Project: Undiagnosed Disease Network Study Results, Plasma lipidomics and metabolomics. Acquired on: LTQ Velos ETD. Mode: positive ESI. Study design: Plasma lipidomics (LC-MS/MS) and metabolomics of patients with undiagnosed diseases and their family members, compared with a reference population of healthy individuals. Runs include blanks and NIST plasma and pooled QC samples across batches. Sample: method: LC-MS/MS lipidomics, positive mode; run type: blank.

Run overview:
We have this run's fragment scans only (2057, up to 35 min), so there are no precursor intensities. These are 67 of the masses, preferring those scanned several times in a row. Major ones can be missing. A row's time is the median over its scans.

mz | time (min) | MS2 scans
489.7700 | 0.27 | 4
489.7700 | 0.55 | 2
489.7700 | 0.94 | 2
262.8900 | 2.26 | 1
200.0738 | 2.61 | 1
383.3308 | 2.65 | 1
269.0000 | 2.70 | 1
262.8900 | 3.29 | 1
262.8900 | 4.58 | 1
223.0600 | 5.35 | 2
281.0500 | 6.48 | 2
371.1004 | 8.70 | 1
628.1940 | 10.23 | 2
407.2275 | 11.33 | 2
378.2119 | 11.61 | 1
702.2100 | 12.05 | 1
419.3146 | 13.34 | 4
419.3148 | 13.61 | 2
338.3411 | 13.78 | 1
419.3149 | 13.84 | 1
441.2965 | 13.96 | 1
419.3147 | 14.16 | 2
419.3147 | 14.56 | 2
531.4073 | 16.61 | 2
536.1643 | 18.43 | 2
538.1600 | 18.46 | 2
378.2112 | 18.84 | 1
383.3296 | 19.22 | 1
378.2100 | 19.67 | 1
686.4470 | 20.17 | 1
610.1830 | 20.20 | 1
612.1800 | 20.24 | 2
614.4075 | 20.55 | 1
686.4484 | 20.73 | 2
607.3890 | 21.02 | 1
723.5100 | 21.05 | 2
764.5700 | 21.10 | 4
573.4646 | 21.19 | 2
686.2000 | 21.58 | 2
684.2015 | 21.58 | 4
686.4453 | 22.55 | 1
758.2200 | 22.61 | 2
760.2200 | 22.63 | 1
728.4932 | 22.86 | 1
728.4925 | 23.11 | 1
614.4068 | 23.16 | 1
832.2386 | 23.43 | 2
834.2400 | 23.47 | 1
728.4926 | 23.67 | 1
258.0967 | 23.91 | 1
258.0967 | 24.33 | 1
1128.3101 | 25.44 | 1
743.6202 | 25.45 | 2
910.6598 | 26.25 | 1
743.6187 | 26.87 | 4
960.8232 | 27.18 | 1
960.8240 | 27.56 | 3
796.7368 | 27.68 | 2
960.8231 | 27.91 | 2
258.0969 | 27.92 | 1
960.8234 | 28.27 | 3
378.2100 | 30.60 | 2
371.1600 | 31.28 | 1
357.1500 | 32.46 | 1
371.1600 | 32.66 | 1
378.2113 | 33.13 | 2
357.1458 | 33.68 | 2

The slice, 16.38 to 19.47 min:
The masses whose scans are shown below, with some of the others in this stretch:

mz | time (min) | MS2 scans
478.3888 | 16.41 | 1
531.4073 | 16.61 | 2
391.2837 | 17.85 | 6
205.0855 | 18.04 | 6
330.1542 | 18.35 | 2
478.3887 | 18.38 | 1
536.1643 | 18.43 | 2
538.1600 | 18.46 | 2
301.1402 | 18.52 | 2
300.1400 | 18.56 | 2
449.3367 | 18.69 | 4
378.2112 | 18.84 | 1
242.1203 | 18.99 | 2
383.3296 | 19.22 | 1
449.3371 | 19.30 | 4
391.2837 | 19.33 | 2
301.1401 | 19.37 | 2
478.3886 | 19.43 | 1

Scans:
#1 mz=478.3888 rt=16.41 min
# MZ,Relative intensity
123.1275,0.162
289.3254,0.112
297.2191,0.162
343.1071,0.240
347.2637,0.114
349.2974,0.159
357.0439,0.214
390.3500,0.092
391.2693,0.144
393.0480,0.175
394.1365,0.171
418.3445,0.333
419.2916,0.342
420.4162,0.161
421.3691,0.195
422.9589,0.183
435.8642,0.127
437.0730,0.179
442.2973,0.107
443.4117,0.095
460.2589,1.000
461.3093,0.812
Best ion formula, uncertain: C29H52NO4+. Much of the strong signal is not assigned to this ion.

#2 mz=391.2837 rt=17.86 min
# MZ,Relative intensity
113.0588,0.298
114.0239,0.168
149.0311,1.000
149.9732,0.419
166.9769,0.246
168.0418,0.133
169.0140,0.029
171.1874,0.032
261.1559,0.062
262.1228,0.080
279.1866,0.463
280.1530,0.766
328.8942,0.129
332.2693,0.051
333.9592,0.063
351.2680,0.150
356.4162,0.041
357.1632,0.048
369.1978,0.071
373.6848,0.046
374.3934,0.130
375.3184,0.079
Best ion formula, uncertain: C24H39O4+. Much of the strong signal is not assigned to this ion.

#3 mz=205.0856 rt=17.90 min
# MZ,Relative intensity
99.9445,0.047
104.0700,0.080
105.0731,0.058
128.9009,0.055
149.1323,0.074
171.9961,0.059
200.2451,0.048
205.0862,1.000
Best ion formula, uncertain: C12H13O3+. This scan alone may not settle the call.

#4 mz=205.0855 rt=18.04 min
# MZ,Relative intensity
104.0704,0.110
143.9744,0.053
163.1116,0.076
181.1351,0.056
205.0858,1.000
Best ion formula, uncertain: C12H13O3+. This scan alone may not settle the call.

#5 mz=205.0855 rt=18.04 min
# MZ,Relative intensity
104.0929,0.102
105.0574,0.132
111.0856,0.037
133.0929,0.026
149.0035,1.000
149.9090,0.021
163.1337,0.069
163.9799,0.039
Best ion formula, uncertain: C12H13O3+. This scan alone may not settle the call. Much of the strong signal is not assigned to this ion.

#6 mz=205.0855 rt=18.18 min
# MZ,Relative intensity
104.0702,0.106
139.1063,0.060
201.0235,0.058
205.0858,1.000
Best ion formula, uncertain: C12H13O3+. This scan alone may not settle the call.

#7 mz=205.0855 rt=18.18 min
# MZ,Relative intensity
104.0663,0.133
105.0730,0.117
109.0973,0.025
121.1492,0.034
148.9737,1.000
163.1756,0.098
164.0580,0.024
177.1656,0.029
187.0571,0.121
Best ion formula, uncertain: C12H13O3+. This scan alone may not settle the call. Much of the strong signal is not assigned to this ion.

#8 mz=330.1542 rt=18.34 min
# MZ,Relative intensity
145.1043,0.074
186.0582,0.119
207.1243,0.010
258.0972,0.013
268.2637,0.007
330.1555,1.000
Tentative formulas, best first: C16H28NO2S2+, score 0.70. If right, neutral C16H27NO2S2, [M+H]+. Assuming C16H28NO2S2+: assigned ions: 258.0972 C12H20NOS2+, 207.1243 C10H23S2+, 186.0582 C8H12NO2S+, 145.1043 C8H17S+.

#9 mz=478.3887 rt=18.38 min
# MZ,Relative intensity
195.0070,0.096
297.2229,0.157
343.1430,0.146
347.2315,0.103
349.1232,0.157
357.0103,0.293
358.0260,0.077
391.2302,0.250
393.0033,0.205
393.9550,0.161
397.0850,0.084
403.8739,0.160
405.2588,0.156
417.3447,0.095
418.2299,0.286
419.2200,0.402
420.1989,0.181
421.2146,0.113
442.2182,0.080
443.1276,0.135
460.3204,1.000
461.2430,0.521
Best ion formula, uncertain: C29H52NO4+. Much of the strong signal is not assigned to this ion.

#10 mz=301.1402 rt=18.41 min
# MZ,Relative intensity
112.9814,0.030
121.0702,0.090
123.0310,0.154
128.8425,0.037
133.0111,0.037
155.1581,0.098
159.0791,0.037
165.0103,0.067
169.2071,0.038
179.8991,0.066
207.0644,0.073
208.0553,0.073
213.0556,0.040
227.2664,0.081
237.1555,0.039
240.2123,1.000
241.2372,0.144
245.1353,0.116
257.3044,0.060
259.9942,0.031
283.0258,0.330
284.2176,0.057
The ion is C16H22NaO4+. Another ion of the same compound would help confirm this.

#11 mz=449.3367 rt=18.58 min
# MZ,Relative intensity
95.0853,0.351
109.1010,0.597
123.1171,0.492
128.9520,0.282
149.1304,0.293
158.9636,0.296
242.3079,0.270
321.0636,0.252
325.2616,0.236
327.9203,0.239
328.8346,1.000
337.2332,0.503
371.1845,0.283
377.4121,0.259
Best ion formula, uncertain: C26H45N2O4+. This scan alone may not settle the call.

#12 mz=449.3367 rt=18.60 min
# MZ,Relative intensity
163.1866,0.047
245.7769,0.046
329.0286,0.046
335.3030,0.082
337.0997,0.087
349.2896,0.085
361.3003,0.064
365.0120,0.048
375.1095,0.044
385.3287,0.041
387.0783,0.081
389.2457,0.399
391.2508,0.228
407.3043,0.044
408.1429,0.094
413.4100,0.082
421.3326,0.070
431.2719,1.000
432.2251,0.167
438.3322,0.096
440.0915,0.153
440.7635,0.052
Best ion formula, uncertain: C26H45N2O4+. This scan alone may not settle the call. Much of the strong signal is not assigned to this ion.

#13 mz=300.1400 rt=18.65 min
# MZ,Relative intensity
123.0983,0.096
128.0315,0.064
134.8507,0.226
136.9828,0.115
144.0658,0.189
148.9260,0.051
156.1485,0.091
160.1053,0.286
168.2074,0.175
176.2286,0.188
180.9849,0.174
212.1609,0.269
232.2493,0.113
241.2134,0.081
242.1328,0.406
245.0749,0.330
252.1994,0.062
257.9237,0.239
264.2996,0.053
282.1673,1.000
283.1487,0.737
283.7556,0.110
Small ions: 144.0658 C6H10NO3+.

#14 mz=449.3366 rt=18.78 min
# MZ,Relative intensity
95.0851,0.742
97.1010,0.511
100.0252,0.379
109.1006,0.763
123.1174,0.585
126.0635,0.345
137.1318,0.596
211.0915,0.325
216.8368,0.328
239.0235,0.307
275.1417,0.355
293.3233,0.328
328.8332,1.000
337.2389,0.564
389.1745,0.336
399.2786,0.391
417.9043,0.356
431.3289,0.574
Best ion formula, uncertain: C26H45N2O4+. This scan alone may not settle the call.
Peaks: 95.0851: C7H11+; 97.1010: C7H13+; 109.1006: C8H13+; 123.1174: C9H15+; 137.1318: C10H17+; 337.2389: C20H33O4+; 399.2786: C25H37NO3+•; 431.3289: C26H43N2O3+

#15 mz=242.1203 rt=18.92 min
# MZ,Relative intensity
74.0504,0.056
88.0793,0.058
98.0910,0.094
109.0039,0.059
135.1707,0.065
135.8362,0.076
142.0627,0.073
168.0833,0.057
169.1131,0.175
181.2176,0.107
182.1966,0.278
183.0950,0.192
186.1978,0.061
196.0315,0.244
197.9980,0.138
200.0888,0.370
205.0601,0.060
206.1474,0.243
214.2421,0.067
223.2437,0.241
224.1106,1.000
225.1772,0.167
Ion C12H20NO2S+, likely [M+H]+ of C12H19NO2S; structure open. Much of the strong signal is not assigned to this ion.

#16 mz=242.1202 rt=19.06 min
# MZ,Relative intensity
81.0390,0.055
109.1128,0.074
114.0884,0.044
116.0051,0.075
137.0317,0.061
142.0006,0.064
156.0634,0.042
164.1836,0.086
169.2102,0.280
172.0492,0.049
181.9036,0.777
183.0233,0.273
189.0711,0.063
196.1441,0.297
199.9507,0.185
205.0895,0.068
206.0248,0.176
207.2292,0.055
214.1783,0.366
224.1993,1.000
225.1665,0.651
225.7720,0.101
Best ion formula, uncertain: C12H20NO2S+. This scan alone may not settle the call. Much of the strong signal is not assigned to this ion.

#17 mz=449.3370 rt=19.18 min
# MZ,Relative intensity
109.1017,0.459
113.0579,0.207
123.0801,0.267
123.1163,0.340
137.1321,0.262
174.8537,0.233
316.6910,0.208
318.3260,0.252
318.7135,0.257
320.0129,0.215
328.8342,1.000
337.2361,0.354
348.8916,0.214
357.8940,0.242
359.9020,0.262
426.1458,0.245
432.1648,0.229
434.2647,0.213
Best ion formula, uncertain: C26H45N2O4+. This scan alone may not settle the call.

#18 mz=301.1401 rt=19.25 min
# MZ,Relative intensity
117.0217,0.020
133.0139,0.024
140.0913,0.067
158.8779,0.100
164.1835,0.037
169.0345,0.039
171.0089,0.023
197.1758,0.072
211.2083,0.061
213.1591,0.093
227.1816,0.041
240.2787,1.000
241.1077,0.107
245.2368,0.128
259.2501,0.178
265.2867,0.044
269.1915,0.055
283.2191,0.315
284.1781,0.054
The ion is C16H22NaO4+. Another ion of the same compound would help confirm this.

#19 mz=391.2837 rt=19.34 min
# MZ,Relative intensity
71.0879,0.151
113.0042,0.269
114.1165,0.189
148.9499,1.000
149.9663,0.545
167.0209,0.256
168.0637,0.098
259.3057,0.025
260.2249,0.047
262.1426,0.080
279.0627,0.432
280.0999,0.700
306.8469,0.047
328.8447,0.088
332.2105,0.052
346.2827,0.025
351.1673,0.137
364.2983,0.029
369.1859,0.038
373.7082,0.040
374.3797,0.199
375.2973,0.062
Best ion formula, uncertain: C24H39O4+. This scan alone may not settle the call. Much of the strong signal is not assigned to this ion.

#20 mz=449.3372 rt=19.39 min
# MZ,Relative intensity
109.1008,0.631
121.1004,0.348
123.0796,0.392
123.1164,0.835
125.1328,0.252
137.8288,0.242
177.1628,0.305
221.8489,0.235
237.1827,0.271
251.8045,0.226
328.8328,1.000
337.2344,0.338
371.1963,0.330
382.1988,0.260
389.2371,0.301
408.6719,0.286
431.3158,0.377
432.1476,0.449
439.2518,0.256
Best ion formula, uncertain: C26H45N2O4+. This scan alone may not settle the call.

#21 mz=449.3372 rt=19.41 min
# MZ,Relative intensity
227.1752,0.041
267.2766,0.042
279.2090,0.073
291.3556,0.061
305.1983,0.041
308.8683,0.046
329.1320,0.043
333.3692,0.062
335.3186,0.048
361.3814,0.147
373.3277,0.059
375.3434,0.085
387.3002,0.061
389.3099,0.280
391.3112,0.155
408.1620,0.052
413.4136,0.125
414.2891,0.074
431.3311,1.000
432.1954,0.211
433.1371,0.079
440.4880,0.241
Best ion formula, uncertain: C26H45N2O4+. This scan alone may not settle the call.

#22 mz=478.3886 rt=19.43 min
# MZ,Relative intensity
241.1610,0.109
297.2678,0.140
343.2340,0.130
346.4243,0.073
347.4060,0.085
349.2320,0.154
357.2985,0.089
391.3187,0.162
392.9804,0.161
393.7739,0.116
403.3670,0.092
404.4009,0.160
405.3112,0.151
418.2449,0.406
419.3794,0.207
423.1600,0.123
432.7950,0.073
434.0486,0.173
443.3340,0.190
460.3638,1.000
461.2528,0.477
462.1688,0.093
Best ion formula, uncertain: C29H52NO4+. Much of the strong signal is not assigned to this ion.

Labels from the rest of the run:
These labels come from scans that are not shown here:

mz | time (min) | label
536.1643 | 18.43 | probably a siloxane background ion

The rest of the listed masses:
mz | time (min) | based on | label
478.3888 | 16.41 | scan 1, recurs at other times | tentatively C29H52NO4+ (the spectrum may be mixed) (perhaps background, or a peak's tail)
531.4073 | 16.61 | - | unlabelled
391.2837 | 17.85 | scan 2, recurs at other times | tentatively C24H39O4+ (the spectrum may be mixed) (perhaps background, or a peak's tail)
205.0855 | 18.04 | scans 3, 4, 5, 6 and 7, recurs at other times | tentatively C12H13O3+ (perhaps background, or a peak's tail)
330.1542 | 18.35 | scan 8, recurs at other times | unlabelled (perhaps background, or a peak's tail)
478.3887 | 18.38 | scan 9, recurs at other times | tentatively C29H52NO4+ (the spectrum may be mixed) (perhaps background, or a peak's tail)
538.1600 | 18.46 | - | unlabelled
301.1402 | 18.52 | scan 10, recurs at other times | probably C16H22NaO4+ (perhaps background, or a peak's tail)
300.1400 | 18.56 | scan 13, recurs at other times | unlabelled (perhaps background, or a peak's tail)
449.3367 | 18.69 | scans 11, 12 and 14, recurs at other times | tentatively C26H45N2O4+ (perhaps background, or a peak's tail)
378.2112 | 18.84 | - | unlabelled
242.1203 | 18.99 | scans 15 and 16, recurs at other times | probably C12H19NO2S [M+H]+ (the spectrum may be mixed) (perhaps background, or a peak's tail)
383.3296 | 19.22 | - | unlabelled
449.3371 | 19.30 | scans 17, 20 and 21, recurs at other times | tentatively C26H45N2O4+ (perhaps background, or a peak's tail)
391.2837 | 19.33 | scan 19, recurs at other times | tentatively C24H39O4+ (the spectrum may be mixed) (perhaps background, or a peak's tail)
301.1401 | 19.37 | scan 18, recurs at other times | probably C16H22NaO4+ (perhaps background, or a peak's tail)
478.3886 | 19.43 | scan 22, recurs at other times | tentatively C29H52NO4+ (the spectrum may be mixed) (perhaps background, or a peak's tail)